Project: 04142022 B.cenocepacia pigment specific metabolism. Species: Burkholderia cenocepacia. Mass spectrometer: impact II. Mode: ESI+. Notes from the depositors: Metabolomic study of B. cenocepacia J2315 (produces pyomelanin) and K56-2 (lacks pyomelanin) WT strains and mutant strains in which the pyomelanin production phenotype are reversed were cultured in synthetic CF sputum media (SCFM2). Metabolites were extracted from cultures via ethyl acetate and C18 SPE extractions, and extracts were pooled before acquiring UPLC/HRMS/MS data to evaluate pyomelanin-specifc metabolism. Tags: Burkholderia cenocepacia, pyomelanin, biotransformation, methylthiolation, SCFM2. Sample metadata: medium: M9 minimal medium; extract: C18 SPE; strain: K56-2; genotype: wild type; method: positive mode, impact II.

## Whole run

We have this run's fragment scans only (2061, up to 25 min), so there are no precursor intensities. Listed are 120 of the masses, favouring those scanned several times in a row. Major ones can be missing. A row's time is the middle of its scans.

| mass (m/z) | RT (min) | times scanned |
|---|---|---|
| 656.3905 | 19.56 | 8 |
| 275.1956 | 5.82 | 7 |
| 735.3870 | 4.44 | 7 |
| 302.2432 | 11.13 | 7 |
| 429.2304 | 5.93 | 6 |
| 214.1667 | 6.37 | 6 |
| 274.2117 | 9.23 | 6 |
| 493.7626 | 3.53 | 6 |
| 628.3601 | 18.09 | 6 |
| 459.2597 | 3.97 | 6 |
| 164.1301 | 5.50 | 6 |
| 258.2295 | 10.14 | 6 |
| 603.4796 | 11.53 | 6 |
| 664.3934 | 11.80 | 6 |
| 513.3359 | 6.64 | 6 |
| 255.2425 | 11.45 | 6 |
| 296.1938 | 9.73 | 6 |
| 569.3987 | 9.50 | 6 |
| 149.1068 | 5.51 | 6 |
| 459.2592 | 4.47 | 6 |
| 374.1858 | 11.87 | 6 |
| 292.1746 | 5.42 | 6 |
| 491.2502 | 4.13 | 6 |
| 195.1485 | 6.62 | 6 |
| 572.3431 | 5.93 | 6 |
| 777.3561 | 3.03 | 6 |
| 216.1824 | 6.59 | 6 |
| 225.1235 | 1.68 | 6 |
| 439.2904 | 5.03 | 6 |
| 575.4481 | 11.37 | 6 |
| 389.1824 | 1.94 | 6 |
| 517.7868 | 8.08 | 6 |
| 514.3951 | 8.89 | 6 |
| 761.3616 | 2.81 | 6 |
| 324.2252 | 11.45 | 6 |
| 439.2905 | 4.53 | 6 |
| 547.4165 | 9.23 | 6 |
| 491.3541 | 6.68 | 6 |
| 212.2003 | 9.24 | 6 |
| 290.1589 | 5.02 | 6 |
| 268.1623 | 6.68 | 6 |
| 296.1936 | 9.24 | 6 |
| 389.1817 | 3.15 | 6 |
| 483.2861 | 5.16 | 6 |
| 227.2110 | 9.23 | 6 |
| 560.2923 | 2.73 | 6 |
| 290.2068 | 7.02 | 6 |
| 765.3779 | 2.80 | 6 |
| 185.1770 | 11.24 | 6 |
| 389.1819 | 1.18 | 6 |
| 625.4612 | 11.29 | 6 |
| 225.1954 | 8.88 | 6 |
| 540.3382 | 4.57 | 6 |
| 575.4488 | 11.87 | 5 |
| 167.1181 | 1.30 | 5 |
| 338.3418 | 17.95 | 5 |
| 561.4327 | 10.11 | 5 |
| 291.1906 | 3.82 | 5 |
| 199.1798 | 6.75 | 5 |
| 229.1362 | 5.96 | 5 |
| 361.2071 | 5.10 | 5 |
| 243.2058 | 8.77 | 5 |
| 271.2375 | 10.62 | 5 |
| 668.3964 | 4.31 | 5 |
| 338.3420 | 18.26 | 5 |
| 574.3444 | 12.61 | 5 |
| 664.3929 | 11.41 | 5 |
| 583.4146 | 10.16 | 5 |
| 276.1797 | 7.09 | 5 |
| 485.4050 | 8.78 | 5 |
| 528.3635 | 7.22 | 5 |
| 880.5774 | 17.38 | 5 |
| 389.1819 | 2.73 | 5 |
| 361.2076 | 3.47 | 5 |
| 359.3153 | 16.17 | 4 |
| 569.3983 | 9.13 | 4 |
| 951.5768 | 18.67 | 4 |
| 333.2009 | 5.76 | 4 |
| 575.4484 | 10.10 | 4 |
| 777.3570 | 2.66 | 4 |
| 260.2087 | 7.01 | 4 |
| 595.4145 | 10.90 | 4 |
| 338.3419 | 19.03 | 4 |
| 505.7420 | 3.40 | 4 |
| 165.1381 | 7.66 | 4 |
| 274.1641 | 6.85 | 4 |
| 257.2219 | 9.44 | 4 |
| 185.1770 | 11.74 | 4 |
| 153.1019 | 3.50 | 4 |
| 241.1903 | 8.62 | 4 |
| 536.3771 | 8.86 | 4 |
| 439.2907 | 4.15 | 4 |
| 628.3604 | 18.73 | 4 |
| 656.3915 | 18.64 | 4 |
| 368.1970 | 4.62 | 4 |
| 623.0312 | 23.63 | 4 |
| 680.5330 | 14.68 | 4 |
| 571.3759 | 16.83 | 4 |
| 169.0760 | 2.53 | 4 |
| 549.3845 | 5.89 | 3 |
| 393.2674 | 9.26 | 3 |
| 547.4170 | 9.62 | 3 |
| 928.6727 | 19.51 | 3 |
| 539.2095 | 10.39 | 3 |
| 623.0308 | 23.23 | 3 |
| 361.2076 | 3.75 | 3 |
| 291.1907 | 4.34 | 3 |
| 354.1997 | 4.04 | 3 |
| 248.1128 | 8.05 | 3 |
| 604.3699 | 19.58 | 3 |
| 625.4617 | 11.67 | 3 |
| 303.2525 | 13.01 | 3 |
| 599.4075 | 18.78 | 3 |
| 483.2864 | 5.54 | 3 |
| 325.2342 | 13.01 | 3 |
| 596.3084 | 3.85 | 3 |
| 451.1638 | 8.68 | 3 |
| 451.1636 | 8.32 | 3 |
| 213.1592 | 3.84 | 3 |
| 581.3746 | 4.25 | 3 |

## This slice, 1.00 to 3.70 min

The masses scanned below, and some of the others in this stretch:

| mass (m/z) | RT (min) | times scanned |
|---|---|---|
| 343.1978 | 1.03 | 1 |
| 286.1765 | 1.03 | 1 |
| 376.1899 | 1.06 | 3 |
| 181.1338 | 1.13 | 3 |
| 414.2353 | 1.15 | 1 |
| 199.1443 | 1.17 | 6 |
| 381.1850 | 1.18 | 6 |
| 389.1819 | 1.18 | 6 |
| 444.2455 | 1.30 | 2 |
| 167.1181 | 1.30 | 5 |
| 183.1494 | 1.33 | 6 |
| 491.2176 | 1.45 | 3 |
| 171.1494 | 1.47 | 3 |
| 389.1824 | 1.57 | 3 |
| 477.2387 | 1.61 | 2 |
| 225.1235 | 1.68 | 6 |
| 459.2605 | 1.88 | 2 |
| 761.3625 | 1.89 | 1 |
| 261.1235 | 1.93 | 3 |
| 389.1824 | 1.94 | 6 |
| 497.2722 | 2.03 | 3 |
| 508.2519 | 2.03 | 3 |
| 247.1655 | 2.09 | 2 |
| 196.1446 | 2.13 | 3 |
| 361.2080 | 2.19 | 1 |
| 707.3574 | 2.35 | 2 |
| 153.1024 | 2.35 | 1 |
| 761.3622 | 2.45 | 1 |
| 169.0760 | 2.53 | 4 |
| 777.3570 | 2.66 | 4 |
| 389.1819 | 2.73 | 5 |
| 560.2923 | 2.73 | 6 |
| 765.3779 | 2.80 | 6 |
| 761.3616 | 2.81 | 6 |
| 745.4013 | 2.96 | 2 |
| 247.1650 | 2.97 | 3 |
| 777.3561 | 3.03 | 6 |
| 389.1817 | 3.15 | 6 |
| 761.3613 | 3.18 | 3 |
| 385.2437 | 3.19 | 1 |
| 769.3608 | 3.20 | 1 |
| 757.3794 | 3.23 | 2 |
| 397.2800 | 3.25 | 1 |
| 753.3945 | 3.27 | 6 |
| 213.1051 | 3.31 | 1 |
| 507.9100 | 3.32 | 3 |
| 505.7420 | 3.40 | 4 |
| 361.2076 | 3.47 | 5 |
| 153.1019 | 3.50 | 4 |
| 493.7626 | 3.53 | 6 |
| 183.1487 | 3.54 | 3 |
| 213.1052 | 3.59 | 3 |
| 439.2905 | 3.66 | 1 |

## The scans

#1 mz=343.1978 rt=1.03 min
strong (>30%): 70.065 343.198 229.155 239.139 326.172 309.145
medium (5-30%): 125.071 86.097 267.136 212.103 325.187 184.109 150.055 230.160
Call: [M+H]+ of C15H26N4O5; a weak lead is Asn-Pro-Ile, CCC(C)C(NC(=O)C1CCCN1C(=O)C(N)CC(N)=O)C(=O)O or something close to it.
Structure candidates for C15H26N4O5 [M+H]+, most likely first: Asn-Pro-Ile, CCC(C)C(NC(=O)C1CCCN1C(=O)C(N)CC(N)=O)C(=O)O, p=0.14 | Asn-Pro-Leu, CC(C)CC(NC(=O)C1CCCN1C(=O)C(N)CC(N)=O)C(=O)O, p=0.08 | not listed, p=0.78

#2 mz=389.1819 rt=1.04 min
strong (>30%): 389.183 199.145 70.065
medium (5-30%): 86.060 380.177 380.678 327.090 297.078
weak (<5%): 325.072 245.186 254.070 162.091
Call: Formula candidates: C19H25N4O5+ 0.11. Fragments with one fitting formula: 86.060 C4H8NO+, 70.065 C4H8N+. Possible markers: 70.065 (proline immonium).

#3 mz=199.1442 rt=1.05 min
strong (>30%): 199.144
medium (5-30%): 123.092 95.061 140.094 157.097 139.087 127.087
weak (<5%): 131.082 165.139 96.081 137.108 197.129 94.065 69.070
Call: Tentative composition C10H19N2O2+.

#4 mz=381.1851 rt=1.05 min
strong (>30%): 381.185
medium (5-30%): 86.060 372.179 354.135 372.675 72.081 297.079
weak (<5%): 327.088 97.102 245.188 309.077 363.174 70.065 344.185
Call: Mass differences fit H2O to 363.174. Fragments with one fitting formula: 97.102 C7H13+, 86.060 C4H8NO+, 72.081 C4H10N+, 70.065 C4H8N+.

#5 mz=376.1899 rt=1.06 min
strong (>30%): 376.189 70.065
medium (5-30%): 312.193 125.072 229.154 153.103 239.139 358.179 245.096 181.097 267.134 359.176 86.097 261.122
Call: Ion C16H30N3O5S+, likely [M+H]+ of C16H29N3O5S; structure open.

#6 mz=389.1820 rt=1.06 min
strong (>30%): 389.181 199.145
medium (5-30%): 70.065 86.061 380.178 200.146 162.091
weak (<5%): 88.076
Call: Formula candidates: C19H25N4O5+ 0.30. Fragments with one fitting formula: 88.076 C4H10NO+, 86.061 C4H8NO+, 70.065 C4H8N+. Possible markers: 70.065 (proline immonium).

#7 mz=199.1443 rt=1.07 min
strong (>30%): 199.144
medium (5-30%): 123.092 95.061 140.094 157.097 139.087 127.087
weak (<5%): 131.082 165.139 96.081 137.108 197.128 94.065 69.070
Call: Tentative composition C10H19N2O2+.

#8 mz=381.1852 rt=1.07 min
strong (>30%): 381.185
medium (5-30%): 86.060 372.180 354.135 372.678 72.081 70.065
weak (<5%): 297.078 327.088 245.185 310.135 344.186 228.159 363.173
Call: Fragments with one fitting formula: 86.060 C4H8NO+, 72.081 C4H10N+, 70.065 C4H8N+. Possible markers: 70.065 (proline immonium).

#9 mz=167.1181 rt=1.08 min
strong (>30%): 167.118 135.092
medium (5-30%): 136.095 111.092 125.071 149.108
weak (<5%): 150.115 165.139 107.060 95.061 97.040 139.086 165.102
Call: Ion C9H15N2O+, likely [M+H]+ of C9H14N2O; structure open.

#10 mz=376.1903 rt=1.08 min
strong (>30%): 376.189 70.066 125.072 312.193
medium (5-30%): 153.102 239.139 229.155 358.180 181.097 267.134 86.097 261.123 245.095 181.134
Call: Fragment formulas: 125.072 C6H9N2O+, 70.066 C4H8N+. Ion C16H30N3O5S+, likely [M+H]+ of C16H29N3O5S; structure open.

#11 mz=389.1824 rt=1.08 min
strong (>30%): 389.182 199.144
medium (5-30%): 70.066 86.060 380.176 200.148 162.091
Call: Fragments with one fitting formula: 86.060 C4H8NO+, 70.066 C4H8N+. Possible markers: 70.066 (proline immonium).

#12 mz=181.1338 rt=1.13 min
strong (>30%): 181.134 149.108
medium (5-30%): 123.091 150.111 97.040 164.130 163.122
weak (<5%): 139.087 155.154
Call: The ion is C10H17N2O+.

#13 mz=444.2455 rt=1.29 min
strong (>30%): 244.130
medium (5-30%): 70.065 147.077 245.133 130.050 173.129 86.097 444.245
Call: Ion C19H34N5O7+, likely [M+H]+ of C19H33N5O7; structure open.
Structure candidates for C19H33N5O7 [M+H]+, most likely first: CCC(C)C(NC(=O)C(N)CO)C(=O)N1CCCC1C(=O)NC(CCC(N)=O)C(=O)O (in silico), p=0.13 | CC(C)CC(NC(=O)C(N)CO)C(=O)N1CCCC1C(=O)NC(CCC(N)=O)C(=O)O (in silico), p=0.06 | not listed, p=0.81

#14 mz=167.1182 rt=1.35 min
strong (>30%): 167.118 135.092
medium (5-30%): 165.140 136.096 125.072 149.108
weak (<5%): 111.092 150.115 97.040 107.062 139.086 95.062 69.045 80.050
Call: Ion C9H15N2O+, likely [M+H]+ of C9H14N2O; structure open.

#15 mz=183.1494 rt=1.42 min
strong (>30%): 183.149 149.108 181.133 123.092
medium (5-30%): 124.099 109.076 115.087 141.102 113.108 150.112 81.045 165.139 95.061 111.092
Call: Assigned product ions: 149.108 C9H13N2+, 123.092 C7H11N2+, 115.087 C5H11N2O+, 109.076 C6H9N2+. The ion is C10H19N2O+.

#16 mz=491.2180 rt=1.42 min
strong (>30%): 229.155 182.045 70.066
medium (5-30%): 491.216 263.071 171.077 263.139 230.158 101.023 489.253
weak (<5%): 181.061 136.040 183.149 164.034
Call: Assigned ions: 229.155 C11H21N2O3+, 182.045 C8H8NO4+, 70.066 C4H8N+. Ion C20H35N4O8S+, likely [M+H]+ of C20H34N4O8S; structure open.

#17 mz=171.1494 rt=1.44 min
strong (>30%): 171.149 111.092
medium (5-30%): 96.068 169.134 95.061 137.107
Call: Assigned ions: 137.107 C8H13N2+, 111.092 C6H11N2+. Ion C9H19N2O+, likely [M+H]+ of C9H18N2O; structure open.

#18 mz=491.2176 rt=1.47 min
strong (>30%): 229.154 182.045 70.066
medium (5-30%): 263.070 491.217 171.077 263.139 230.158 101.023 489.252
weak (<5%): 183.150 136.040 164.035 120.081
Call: Ion C20H35N4O8S+, likely [M+H]+ of C20H34N4O8S; structure open. Likely class: Polypeptides.

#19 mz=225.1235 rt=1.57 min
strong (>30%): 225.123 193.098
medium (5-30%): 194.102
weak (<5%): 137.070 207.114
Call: Ion C11H17N2O3+, likely [M+H]+ of C11H16N2O3; structure open.

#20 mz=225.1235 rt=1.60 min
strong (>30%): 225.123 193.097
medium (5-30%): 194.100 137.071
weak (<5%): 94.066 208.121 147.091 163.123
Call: Peaks explained: 193.097 C10H13N2O2+, 147.091 C9H11N2+, 137.071 C7H9N2O+, 94.066 C6H8N+. Ion C11H17N2O3+, likely [M+H]+ of C11H16N2O3; structure open.

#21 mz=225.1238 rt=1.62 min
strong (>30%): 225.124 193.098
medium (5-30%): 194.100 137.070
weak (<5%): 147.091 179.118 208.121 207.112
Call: Ion C11H17N2O3+, likely [M+H]+ of C11H16N2O3; structure open.

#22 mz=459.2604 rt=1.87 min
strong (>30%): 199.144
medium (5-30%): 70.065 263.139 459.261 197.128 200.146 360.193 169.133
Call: Formula candidates: C24H35N4O5+ 0.11. Fragments with one fitting formula: 70.065 C4H8N+. Possible markers: 70.065 (proline immonium).

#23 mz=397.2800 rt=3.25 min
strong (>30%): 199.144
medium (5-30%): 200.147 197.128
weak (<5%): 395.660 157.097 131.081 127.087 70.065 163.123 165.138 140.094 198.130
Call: Tentative composition C20H37N4O4+.

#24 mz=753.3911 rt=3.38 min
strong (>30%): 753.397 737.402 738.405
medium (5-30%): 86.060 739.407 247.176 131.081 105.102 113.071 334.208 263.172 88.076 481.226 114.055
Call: Fragments with one fitting formula: 113.071 C5H9N2O+, 105.102 C4H13N2O+, 88.076 C4H10NO+, 86.060 C4H8NO+.

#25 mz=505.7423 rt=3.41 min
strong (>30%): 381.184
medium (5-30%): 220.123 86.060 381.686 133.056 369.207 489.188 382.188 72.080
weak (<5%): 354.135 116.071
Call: Fragments with one fitting formula: 86.060 C4H8NO+, 72.080 C4H10N+.

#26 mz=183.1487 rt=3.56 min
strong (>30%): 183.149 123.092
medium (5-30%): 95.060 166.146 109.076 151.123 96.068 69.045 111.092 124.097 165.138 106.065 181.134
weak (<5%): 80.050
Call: Fragments: 123.092 C7H11N2+, 109.076 C6H9N2+, 95.060 C5H7N2+. The ion is C10H19N2O+.

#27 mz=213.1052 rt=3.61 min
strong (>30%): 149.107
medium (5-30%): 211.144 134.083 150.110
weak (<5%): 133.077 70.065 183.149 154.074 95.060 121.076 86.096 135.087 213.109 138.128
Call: Tentative composition C10H17N2OS+.

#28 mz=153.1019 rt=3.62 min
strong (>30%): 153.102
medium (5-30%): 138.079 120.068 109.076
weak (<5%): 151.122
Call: Ion C8H13N2O+, likely [M+H]+ of C8H12N2O; structure open.
Structure candidates for C8H12N2O [M+H]+, most likely first: 2-isopropyl-3-methoxypyrazine, COc1nccnc1C(C)C, p=0.16 | 2-isopropyl-6-methoxypyrazine, COc1cncc(C(C)C)n1, p=0.07 | not listed, p=0.77

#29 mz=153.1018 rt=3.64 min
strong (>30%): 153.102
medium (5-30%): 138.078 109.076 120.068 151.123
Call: Ion C8H13N2O+, likely [M+H]+ of C8H12N2O; structure open.
Structure candidates for C8H12N2O [M+H]+, most likely first: 2-isopropyl-3-methoxypyrazine, COc1nccnc1C(C)C, p=0.16 | 2-isopropyl-6-methoxypyrazine, COc1cncc(C(C)C)n1, p=0.07 | not listed, p=0.77

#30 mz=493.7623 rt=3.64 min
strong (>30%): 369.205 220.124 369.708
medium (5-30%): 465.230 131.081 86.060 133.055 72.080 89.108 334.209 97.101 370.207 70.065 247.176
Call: Fragments with one fitting formula: 131.081 C5H11N2O2+, 97.101 C7H13+, 89.108 C4H13N2+, 86.060 C4H8NO+, 72.080 C4H10N+.

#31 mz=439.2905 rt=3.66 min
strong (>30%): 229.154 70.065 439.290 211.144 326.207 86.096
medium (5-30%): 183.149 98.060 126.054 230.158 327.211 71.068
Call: Ion C22H39N4O5+, likely [M+H]+ of C22H38N4O5; structure open.
Structure candidates for C22H38N4O5 [M+H]+, most likely first: CC(C)CC(N)C(=O)N1CCCC1C(=O)N1CCCC1C(=O)NC(CC(C)C)C(=O)O, p=0.04 | CCC(C)C(NC(=O)C1CCCN1C(=O)C1CCCN1C(=O)C(N)CC(C)C)C(=O)O (in silico), p=0.04 | CCC(C)C(N)C(=O)N1CCCC1C(=O)N1CCCC1C(=O)NC(C(=O)O)C(C)CC (in silico), p=0.03 | CCC(C)C(N)C(=O)N1CCCC1C(=O)N1CCCC1C(=O)NC(CC(C)C)C(=O)O (in silico), p=0.03 | not listed, p=0.86

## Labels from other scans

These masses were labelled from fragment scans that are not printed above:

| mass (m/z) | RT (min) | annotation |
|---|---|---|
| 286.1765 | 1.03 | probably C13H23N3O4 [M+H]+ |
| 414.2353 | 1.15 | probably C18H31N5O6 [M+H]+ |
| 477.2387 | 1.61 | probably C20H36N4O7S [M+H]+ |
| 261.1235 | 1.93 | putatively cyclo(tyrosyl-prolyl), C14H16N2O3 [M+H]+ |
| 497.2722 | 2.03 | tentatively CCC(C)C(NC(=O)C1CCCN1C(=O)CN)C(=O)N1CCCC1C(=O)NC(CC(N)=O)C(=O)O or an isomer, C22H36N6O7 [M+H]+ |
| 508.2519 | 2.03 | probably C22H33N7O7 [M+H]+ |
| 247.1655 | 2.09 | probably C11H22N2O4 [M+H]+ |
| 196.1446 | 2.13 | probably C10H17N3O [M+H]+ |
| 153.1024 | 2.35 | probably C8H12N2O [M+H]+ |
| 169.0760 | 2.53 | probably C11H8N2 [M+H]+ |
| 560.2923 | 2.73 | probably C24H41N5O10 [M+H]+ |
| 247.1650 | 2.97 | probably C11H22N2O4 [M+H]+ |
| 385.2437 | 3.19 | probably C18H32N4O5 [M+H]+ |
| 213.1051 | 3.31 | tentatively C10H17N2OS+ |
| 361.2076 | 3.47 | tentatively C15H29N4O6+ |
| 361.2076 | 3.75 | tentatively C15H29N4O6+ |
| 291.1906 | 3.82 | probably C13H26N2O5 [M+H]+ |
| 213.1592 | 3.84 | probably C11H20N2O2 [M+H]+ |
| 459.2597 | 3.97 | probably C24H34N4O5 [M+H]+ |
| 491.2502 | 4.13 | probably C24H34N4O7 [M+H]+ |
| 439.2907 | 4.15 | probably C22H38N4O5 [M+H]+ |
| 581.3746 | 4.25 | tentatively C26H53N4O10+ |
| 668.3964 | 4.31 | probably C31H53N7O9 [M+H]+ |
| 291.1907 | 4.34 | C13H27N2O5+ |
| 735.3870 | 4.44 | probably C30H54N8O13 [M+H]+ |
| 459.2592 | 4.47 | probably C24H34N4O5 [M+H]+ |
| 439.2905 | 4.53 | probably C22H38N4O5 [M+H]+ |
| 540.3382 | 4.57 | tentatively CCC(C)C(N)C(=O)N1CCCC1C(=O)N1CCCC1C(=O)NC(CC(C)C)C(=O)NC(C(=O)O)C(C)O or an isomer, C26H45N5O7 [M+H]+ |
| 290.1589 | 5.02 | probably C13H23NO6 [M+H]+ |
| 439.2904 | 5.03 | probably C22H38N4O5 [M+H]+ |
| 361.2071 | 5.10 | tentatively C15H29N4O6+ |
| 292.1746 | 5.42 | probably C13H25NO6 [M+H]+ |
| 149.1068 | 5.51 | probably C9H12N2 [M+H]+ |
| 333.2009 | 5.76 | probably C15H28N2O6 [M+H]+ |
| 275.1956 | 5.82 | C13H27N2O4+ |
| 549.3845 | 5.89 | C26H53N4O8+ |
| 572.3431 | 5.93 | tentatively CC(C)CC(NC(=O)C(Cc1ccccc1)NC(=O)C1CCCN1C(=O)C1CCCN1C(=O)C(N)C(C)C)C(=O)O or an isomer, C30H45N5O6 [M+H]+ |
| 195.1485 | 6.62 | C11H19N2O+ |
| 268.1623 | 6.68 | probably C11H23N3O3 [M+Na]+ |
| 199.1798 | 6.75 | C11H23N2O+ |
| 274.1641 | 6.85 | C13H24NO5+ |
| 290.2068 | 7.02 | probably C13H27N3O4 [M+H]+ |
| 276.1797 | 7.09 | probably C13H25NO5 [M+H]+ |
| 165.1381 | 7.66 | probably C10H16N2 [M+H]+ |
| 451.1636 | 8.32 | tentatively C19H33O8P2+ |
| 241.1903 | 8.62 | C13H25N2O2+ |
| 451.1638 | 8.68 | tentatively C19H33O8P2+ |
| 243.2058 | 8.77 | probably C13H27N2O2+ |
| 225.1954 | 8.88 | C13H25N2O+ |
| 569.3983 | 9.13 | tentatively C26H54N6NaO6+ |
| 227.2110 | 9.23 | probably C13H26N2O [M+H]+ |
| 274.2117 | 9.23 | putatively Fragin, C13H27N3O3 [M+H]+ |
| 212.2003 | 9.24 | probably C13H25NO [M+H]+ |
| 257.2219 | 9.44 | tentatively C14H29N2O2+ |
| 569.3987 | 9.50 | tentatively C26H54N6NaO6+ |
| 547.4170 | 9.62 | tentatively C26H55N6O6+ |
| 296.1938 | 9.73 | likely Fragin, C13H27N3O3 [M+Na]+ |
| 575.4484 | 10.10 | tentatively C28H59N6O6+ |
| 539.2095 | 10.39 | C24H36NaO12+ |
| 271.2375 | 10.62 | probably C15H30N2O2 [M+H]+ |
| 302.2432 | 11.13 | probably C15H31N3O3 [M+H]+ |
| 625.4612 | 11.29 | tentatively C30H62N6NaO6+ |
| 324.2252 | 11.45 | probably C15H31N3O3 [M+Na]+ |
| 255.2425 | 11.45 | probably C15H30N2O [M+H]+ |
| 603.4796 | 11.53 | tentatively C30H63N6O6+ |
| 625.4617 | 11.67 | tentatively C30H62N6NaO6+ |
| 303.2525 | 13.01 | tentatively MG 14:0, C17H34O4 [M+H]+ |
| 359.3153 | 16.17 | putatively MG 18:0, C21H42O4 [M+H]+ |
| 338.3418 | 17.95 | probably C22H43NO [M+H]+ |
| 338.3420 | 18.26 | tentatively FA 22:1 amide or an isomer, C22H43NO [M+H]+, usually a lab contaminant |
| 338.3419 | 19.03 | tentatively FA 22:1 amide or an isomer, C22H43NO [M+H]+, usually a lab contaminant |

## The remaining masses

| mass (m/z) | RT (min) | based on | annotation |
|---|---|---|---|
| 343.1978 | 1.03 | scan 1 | tentatively Asn-Pro-Ile or an isomer, C15H26N4O5 [M+H]+ |
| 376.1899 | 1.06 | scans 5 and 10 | probably C16H29N3O5S [M+H]+ |
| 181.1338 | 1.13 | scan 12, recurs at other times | C10H17N2O+ (perhaps background, or a peak's tail) |
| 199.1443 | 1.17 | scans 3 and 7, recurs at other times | tentatively C10H19N2O2+ (perhaps background, or a peak's tail) |
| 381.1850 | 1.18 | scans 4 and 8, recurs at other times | unknown (perhaps background, or a peak's tail) |
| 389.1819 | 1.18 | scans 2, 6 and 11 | unknown |
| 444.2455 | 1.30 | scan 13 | probably C19H33N5O7 [M+H]+ |
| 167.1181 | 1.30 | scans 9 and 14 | probably C9H14N2O [M+H]+ |
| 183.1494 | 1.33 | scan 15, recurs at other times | C10H19N2O+ (perhaps background, or a peak's tail) |
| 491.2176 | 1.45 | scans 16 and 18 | probably C20H34N4O8S [M+H]+ |
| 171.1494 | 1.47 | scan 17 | probably C9H18N2O [M+H]+ |
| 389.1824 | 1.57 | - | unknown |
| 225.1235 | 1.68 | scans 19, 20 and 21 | probably C11H16N2O3 [M+H]+ |
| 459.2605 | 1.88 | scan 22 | unknown |
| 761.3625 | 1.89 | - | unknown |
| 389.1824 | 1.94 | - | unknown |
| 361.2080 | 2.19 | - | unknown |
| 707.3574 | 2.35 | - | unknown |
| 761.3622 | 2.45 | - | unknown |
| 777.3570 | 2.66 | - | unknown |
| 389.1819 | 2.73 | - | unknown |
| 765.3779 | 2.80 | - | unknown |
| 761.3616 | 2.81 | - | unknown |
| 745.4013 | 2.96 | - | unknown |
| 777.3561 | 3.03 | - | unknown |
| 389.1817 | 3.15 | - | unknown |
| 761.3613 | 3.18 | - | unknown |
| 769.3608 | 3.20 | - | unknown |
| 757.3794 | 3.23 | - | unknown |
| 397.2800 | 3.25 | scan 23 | tentatively C20H37N4O4+ |
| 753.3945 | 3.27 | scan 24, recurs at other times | unknown (perhaps background, or a peak's tail) |
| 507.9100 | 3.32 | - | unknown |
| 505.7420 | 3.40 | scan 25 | unknown |
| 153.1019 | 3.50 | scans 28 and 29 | probably C8H12N2O [M+H]+ |
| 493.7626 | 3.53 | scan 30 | unknown |
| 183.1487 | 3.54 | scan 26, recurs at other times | C10H19N2O+ (perhaps background, or a peak's tail) |
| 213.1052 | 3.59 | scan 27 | tentatively C10H17N2OS+ |
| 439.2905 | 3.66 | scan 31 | probably C22H38N4O5 [M+H]+ |
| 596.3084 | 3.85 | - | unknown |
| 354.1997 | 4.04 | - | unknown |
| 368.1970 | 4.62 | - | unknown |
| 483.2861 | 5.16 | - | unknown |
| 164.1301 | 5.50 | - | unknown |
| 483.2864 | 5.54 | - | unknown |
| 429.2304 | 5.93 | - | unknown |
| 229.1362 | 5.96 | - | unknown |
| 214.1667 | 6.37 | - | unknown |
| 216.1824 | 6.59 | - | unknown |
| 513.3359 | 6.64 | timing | probably [2M+Na]+ of the molecule that gives 268.1623 (C11H23N3O3) |
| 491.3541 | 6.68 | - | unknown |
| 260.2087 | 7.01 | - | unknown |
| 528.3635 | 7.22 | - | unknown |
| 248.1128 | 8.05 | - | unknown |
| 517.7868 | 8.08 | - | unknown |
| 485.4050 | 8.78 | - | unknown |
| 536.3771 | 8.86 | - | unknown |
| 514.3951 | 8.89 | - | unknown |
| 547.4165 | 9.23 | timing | probably [2M+H]+ of the molecule that gives 274.2117 (putatively Fragin) |
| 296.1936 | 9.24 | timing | probably [M+Na]+ of the molecule that gives 274.2117 (putatively Fragin) |
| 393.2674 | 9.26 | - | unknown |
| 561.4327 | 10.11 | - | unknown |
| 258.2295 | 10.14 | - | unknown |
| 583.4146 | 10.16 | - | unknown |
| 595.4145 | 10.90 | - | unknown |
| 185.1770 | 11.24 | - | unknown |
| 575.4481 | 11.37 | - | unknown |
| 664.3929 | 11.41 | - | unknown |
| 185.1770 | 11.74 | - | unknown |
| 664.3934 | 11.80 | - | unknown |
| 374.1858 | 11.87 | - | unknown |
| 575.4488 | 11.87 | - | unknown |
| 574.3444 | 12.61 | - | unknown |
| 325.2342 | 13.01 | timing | probably [M+Na]+ of the molecule that gives 303.2525 (tentatively MG 14:0) |
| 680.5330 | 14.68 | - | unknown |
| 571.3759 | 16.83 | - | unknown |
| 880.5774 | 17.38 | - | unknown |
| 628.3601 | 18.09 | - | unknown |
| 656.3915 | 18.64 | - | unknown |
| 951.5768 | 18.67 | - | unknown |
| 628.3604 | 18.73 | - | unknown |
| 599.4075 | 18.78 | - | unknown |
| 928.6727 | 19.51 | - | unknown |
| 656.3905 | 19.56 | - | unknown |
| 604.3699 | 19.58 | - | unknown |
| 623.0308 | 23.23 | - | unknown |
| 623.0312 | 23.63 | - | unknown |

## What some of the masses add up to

- At 6.68 min, 2 masses probably come from one molecule, C11H23N3O3: 268.1623 [M+Na]+ and 513.3359 [2M+Na]+.
- At 9.23 min, 3 masses probably come from one molecule, putatively Fragin (C13H27N3O3): 274.2117 [M+H]+, 296.1936 [M+Na]+ and 547.4165 [2M+H]+.
- At 13.01 min, 2 masses probably come from one molecule, tentatively MG 14:0 (C17H34O4): 303.2525 [M+H]+ and 325.2342 [M+Na]+.